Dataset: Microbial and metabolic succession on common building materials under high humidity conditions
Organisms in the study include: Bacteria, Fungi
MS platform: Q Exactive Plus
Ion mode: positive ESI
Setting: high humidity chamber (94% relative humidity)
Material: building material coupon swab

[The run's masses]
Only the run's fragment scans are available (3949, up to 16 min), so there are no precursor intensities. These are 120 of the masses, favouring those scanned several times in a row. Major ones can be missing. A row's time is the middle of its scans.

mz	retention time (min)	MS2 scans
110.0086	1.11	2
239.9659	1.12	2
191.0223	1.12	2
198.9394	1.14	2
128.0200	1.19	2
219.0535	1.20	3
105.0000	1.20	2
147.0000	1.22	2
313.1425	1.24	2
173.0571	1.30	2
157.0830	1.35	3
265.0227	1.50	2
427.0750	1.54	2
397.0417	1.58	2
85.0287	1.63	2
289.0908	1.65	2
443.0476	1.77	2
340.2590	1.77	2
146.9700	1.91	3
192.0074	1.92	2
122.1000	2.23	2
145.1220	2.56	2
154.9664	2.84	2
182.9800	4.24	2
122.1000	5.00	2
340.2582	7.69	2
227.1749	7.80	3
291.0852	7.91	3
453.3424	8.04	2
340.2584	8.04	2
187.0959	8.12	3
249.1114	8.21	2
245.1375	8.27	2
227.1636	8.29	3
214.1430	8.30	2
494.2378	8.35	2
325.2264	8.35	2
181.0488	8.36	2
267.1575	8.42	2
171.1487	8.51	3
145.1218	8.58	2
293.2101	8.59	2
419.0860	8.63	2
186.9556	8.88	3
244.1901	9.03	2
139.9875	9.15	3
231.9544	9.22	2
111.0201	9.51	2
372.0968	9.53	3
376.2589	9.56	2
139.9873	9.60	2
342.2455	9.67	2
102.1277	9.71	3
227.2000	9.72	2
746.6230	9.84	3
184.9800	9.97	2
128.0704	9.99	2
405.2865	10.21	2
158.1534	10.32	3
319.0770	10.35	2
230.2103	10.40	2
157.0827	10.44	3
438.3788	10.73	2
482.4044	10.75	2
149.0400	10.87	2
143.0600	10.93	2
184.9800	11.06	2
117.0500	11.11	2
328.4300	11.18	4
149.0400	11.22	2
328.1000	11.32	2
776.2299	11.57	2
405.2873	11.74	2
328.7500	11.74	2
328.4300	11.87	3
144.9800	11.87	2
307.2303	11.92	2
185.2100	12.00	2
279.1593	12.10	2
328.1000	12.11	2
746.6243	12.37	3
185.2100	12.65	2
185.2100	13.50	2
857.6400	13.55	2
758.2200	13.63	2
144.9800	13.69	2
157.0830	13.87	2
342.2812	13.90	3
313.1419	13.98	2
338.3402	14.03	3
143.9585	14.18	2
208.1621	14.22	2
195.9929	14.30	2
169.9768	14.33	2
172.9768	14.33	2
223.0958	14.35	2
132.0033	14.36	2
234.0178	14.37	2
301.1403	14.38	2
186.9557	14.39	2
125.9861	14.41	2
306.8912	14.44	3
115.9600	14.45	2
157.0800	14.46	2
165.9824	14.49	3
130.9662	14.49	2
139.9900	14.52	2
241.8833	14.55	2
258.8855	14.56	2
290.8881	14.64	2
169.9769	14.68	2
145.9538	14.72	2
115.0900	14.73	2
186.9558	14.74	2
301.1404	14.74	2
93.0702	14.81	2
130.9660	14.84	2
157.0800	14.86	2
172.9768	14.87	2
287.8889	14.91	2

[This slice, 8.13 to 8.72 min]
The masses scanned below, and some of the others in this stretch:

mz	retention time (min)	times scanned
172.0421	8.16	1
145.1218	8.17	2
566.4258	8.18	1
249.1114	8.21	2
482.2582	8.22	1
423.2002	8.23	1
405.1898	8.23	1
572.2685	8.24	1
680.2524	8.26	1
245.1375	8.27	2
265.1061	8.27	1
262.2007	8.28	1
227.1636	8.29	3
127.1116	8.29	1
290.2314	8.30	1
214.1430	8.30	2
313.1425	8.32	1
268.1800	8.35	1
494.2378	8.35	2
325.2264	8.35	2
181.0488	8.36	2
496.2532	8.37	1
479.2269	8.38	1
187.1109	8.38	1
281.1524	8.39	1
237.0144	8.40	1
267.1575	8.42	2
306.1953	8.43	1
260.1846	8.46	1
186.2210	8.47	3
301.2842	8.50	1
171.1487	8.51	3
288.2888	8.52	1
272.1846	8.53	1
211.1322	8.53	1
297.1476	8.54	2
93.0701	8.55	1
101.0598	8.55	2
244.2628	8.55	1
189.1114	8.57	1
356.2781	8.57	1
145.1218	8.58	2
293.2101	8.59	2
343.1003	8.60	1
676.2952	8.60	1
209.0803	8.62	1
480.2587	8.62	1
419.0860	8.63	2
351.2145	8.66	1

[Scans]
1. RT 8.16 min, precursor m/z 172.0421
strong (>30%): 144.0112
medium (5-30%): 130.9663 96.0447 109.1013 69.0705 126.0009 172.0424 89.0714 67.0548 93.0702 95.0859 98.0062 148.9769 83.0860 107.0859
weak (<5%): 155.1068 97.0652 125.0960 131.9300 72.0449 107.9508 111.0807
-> C7H10NO2S+; most likely C7H9NO2S as [M+H]+. No structure assigned. Estimated probability 0.84.
Assigned peaks:
172.0424 precursor
144.0112 C5H6NO2S+
126.0009 C5H4NOS+
98.0062 C4H4NS+
97.0652 C6H9O+
96.0447 C5H6NO+
93.0702 C7H9+
72.0449 C3H6NO+
69.0705 C5H9+
67.0548 C5H7+

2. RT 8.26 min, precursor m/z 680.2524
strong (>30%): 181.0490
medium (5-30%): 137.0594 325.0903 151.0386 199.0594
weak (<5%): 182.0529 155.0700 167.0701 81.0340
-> C32H42NO15+; most likely C32H38O15 as [M+NH4]+. No structure assigned. Estimated probability 0.98.
Assigned peaks:
325.0903 C15H17O8+
199.0594 C9H11O5+
181.0490 C9H9O4+
167.0701 C9H11O3+
155.0700 C8H11O3+
151.0386 C8H7O3+
137.0594 C8H9O2+

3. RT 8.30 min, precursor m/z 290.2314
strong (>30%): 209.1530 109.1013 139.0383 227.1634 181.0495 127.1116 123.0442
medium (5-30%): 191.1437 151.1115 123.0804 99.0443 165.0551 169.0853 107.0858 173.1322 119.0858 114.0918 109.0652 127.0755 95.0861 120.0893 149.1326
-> Ion formula probably C15H32NO4+. Estimated probability 0.51.
Assigned peaks:
227.1634 C13H23O3+
209.1530 C13H21O2+
191.1437 C13H19O+
173.1322 C13H17+
151.1115 C10H15O+
149.1326 C11H17+
127.1116 C8H15O+
127.0755 C7H11O2+
123.0804 C8H11O+
123.0442 C7H7O2+
119.0858 C9H11+
109.1013 C8H13+
109.0652 C7H9O+
107.0858 C8H11+
99.0443 C5H7O2+
95.0861 C7H11+

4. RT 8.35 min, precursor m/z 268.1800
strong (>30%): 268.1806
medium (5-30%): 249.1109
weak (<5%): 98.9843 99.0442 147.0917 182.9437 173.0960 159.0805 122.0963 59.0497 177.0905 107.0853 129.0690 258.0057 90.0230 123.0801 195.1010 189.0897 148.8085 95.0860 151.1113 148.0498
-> Fragments with one fitting formula: 122.0963 C8H12N+, 107.0853 C8H11+, 95.0860 C7H11+, 59.0497 C3H7O+. No confident formula. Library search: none.

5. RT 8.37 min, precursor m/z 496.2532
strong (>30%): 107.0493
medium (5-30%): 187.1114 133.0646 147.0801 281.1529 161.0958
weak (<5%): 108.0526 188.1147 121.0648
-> [M+NH4]+ of C25H34O9; a weak lead is OCC1OC(OC(CCc2ccc(O)cc2)CC(O)CCc2ccc(O)cc2)C(O)C(O)C1O or something close to it. Estimated probability 0.52.
Assigned peaks:
187.1114 C13H15O+
161.0958 C11H13O+
147.0801 C10H11O+
133.0646 C9H9O+
107.0493 C7H7O+

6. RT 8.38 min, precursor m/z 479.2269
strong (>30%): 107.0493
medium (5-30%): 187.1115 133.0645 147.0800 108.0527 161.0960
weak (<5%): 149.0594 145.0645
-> Elutes with scan 5, and together they fit one molecule, C25H34O9, as [M+NH4]+ there and [M+H]+ here. [M+H]+ of C25H34O9; a weak lead is OCC1OC(OC(CCc2ccc(O)cc2)CC(O)CCc2ccc(O)cc2)C(O)C(O)C1O or something close to it. Estimated probability 0.61.
Assigned peaks:
187.1115 C13H15O+
161.0960 C11H13O+
149.0594 C9H9O2+
147.0800 C10H11O+
133.0645 C9H9O+
107.0493 C7H7O+

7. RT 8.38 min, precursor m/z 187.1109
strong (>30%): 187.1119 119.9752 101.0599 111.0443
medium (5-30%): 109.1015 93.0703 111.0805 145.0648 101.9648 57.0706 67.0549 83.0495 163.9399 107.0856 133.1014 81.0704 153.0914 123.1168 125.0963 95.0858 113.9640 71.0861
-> Ion formula probably C13H15O+. A better scan would help confirm this.

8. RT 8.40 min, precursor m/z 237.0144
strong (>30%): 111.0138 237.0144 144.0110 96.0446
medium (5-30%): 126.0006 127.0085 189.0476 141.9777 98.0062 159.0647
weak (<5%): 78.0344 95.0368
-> Ion formula probably C10H9N2OS2+. Estimated probability 0.64.
Assigned peaks:
237.0144 precursor
189.0476 C10H9N2S+
141.9777 C5H4NS2+
127.0085 C5H5NOS+•
126.0006 C5H4NOS+
111.0138 C5H5NS+•
98.0062 C4H4NS+
96.0446 C5H6NO+
Candidates for C10H8N2OS2 [M+H]+, with the chance of each:
0.17 1-oxido-2-(pyridin-2-yldisulfanyl)pyridin-1-ium, [O-][n+]1ccccc1SSc1ccccn1
0.07 2-pyridin-2-ylsulfinylsulfanylpyridine, [O-][S+](Sc1ccccn1)c1ccccn1
0.76 something else

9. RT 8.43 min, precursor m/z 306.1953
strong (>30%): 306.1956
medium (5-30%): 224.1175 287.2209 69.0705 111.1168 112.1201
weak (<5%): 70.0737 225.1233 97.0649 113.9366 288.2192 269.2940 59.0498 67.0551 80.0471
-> C20H24N3+; most likely C20H23N3 as [M+H]+. No structure assigned. Estimated probability 0.85.
Assigned peaks:
306.1956 precursor
224.1175 C14H14N3+
111.1168 C8H15+
69.0705 C5H9+

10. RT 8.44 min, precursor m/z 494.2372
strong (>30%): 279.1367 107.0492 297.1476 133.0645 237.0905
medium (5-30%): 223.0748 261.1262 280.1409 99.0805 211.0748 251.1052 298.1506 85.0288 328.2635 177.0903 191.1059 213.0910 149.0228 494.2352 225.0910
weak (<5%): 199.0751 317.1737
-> C25H36NO9+; most likely C25H32O9 as [M+NH4]+. No structure assigned. Estimated probability 0.99.
Assigned peaks:
494.2352 precursor
328.2635 C22H34NO+
317.1737 C19H25O4+
297.1476 C19H21O3+
261.1262 C19H17O+
251.1052 C17H15O2+
237.0905 C16H13O2+
225.0910 C15H13O2+
223.0748 C15H11O2+
213.0910 C14H13O2+
211.0748 C14H11O2+
199.0751 C13H11O2+
191.1059 C12H15O2+
177.0903 C11H13O2+
149.0228 C8H5O3+
133.0645 C9H9O+
107.0492 C7H7O+
99.0805 C6H11O+
85.0288 C4H5O2+

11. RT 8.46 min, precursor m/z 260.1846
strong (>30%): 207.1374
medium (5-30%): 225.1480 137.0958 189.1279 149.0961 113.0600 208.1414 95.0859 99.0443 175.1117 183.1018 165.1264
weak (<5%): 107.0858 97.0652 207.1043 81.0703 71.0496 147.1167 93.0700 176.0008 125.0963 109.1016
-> C13H26NO4+; most likely C13H22O4 as [M+NH4]+. No structure assigned. Estimated probability 0.97.
Assigned peaks:
225.1480 C13H21O3+
207.1374 C13H19O2+
189.1279 C13H17O+
183.1018 C10H15O3+
175.1117 C12H15O+
165.1264 C11H17O+
149.0961 C10H13O+
137.0958 C9H13O+
113.0600 C6H9O2+
107.0858 C8H11+
99.0443 C5H7O2+
95.0859 C7H11+

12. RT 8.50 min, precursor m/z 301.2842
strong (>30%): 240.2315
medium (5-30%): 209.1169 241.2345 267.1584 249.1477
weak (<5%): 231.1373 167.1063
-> Formula candidates: C17H37N2O2+, score 0.15. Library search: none.

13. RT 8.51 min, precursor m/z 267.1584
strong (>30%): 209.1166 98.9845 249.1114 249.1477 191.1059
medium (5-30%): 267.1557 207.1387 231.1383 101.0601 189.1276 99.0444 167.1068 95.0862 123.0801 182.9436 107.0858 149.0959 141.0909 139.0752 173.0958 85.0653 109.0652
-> Composition C15H23O4+; not identified further. Estimated probability 0.98.
Assigned peaks:
249.1477 C15H21O3+
231.1383 C15H19O2+
209.1166 C12H17O3+
207.1387 C13H19O2+
191.1059 C12H15O2+
189.1276 C13H17O+
173.0958 C12H13O+
167.1068 C10H15O2+
149.0959 C10H13O+
141.0909 C8H13O2+
139.0752 C8H11O2+
123.0801 C8H11O+
109.0652 C7H9O+
107.0858 C8H11+
101.0601 C5H9O2+
99.0444 C5H7O2+
95.0862 C7H11+
85.0653 C5H9O+

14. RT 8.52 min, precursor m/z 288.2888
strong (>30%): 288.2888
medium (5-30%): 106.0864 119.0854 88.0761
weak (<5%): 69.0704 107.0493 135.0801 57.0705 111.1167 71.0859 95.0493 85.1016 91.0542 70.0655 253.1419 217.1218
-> Composition C17H38NO2+; not identified further. Estimated probability 0.95.
Assigned peaks:
288.2888 precursor
111.1167 C8H15+
106.0864 C4H12NO2+
88.0761 C4H10NO+
71.0859 C5H11+
69.0704 C5H9+
57.0705 C4H9+

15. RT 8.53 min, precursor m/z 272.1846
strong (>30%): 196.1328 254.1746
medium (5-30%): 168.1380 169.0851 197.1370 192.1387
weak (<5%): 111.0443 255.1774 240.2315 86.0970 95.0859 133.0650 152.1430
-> C14H26NO4+; most likely C14H25NO4 as [M+H]+. No structure assigned. Estimated probability 0.74.
Assigned peaks:
254.1746 C14H24NO3+
196.1328 C11H18NO2+
192.1387 C12H18NO+
169.0851 C9H13O3+
168.1380 C10H18NO+

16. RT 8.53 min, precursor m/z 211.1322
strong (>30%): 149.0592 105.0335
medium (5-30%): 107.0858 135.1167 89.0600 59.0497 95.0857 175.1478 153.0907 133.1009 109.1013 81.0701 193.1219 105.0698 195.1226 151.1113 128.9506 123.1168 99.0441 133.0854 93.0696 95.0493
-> Composition C12H19O3+; not identified further. Estimated probability 1.00.
Assigned peaks:
193.1219 C12H17O2+
153.0907 C9H13O2+
151.1113 C10H15O+
149.0592 C9H9O2+
135.1167 C10H15+
133.1009 C10H13+
123.1168 C9H15+
109.1013 C8H13+
107.0858 C8H11+
105.0698 C8H9+
105.0335 C7H5O+
99.0441 C5H7O2+
95.0857 C7H11+
95.0493 C6H7O+
93.0696 C7H9+
81.0701 C6H9+
59.0497 C3H7O+

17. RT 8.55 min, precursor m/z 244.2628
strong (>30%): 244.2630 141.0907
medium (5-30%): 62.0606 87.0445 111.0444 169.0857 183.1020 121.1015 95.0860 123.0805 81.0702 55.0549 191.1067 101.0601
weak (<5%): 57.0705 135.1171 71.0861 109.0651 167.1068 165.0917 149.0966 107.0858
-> C15H34NO+; most likely C15H33NO as [M+H]+. No structure assigned.

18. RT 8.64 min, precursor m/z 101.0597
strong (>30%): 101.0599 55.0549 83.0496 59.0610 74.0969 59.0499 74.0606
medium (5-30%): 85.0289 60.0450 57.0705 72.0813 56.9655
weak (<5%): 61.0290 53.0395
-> Likely 5-valerolactone, O=C1CCCCO1 or a close isomer (C5H8O2, [M+H]+). Estimated probability 0.72. Likely class: Lactones.
Assigned peaks:
101.0599 precursor
85.0289 C4H5O2+
83.0496 C5H7O+
61.0290 C2H5O2+
59.0499 C3H7O+
57.0705 C4H9+
55.0549 C4H7+
53.0395 C4H5+
Candidates for C5H8O2 [M+H]+, with the chance of each:
0.49 5-valerolactone, O=C1CCCCO1
0.05 pent-3-enoic acid, CC=CCC(=O)O
0.05 Gamma-Valerolactone, CC1CCC(=O)O1
0.05 3,3-Dimethylacrylic acid, CC(C)=CC(=O)O
0.36 something else

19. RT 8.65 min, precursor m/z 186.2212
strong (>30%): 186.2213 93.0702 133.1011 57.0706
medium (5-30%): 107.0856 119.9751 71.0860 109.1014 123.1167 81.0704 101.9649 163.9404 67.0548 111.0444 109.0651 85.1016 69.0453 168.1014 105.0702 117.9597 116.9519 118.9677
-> Ion formula probably C12H28N+.

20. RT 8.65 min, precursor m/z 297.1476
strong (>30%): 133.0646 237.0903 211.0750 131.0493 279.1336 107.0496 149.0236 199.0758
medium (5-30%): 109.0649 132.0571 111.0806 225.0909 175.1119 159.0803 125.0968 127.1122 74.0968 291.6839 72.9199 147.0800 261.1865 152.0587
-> Composition C19H21O3+; not identified further. Estimated probability 1.00.
Assigned peaks:
237.0903 C16H13O2+
225.0909 C15H13O2+
211.0750 C14H11O2+
199.0758 C13H11O2+
175.1119 C12H15O+
159.0803 C11H11O+
149.0236 C8H5O3+
147.0800 C10H11O+
133.0646 C9H9O+
132.0571 C9H8O+•
131.0493 C9H7O+
127.1122 C8H15O+
125.0968 C8H13O+
111.0806 C7H11O+
109.0649 C7H9O+
107.0496 C7H7O+

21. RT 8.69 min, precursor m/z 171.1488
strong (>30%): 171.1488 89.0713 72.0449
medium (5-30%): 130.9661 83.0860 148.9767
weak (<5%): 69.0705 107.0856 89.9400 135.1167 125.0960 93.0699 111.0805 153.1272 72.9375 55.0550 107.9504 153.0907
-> [M+H]+ of C9H18N2O; a weak lead is 3-Cyclohexyl-1,1-dimethylurea, CN(C)C(=O)NC1CCCCC1 or something close to it. Estimated probability 0.61.
Assigned peaks:
171.1488 precursor
125.0960 C8H13O+
107.0856 C8H11+
89.0713 C3H9N2O+
83.0860 C6H11+
72.0449 C3H6NO+
69.0705 C5H9+
Candidates for C9H18N2O [M+H]+, with the chance of each:
0.28 3-Cyclohexyl-1,1-dimethylurea, CN(C)C(=O)NC1CCCCC1
0.72 something else

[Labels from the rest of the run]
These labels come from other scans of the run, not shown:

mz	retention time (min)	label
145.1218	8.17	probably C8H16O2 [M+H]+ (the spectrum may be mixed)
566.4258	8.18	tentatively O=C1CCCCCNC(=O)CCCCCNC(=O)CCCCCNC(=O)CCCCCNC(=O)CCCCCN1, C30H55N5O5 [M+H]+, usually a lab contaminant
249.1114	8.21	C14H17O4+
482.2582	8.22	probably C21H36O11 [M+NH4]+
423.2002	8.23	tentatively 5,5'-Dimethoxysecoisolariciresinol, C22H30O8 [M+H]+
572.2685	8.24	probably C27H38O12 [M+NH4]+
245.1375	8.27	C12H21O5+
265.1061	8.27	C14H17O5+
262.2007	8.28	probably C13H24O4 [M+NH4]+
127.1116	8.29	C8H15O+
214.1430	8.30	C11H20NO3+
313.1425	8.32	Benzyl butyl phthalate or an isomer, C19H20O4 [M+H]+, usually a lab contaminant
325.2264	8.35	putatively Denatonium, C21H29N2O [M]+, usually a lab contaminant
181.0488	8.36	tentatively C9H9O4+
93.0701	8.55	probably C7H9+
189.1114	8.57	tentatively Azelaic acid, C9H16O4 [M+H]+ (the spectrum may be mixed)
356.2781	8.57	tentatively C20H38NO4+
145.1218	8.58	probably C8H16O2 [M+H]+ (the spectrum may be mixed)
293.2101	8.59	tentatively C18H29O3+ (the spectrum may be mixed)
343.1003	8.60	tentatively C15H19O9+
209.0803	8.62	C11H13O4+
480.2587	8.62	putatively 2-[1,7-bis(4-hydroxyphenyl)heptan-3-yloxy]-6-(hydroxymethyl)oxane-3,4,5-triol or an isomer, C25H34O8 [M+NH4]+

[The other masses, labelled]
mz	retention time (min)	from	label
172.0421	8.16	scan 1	probably C7H9NO2S [M+H]+
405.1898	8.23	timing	probably [M+H-H2O]+ of the molecule that gives 423.2002 (tentatively 5,5'-Dimethoxysecoisolariciresinol)
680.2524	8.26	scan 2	probably C32H38O15 [M+NH4]+
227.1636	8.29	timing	probably [M+H-H2O]+ of the molecule that gives 262.2007 (C13H24O4)
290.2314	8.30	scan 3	tentatively C15H32NO4+
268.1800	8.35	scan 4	unlabelled
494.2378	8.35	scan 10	probably C25H32O9 [M+NH4]+
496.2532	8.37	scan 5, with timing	probably [M+NH4]+ of the molecule that gives 479.2269 (C25H34O9)
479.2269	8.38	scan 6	tentatively OCC1OC(OC(CCc2ccc(O)cc2)CC(O)CCc2ccc(O)cc2)C(O)C(O)C1O or an isomer, C25H34O9 [M+H]+
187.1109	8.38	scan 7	tentatively C13H15O+
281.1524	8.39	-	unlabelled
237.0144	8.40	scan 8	tentatively C10H9N2OS2+
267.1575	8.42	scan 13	C15H23O4+
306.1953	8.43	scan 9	probably C20H23N3 [M+H]+
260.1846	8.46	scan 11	probably C13H22O4 [M+NH4]+
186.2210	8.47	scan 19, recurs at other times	tentatively C12H28N+ (perhaps background, or a peak's tail)
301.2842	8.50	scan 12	unlabelled
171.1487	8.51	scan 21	tentatively 3-Cyclohexyl-1,1-dimethylurea or an isomer, C9H18N2O [M+H]+
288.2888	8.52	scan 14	C17H38NO2+
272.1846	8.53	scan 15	probably C14H25NO4 [M+H]+
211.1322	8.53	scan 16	C12H19O3+
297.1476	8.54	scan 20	C19H21O3+
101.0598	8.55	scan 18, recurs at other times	likely 5-valerolactone or an isomer, C5H8O2 [M+H]+ (perhaps background, or a peak's tail)
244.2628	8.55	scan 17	probably C15H33NO [M+H]+
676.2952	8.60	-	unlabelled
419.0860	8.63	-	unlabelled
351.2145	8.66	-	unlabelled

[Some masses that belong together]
- At 8.23 min, 2 masses probably come from one molecule, tentatively 5,5'-Dimethoxysecoisolariciresinol (C22H30O8): 423.2002 [M+H]+ and 405.1898 [M+H-H2O]+.
- At 8.28 min, 2 masses probably come from one molecule, C13H24O4: 262.2007 [M+NH4]+ and 227.1636 [M+H-H2O]+.
- At 8.38 min, 2 masses probably come from one molecule, tentatively OCC1OC(OC(CCc2ccc(O)cc2)CC(O)CCc2ccc(O)cc2)C(O)C(O)C1O or an isomer (C25H34O9): 479.2269 [M+H]+ and 496.2532 [M+NH4]+.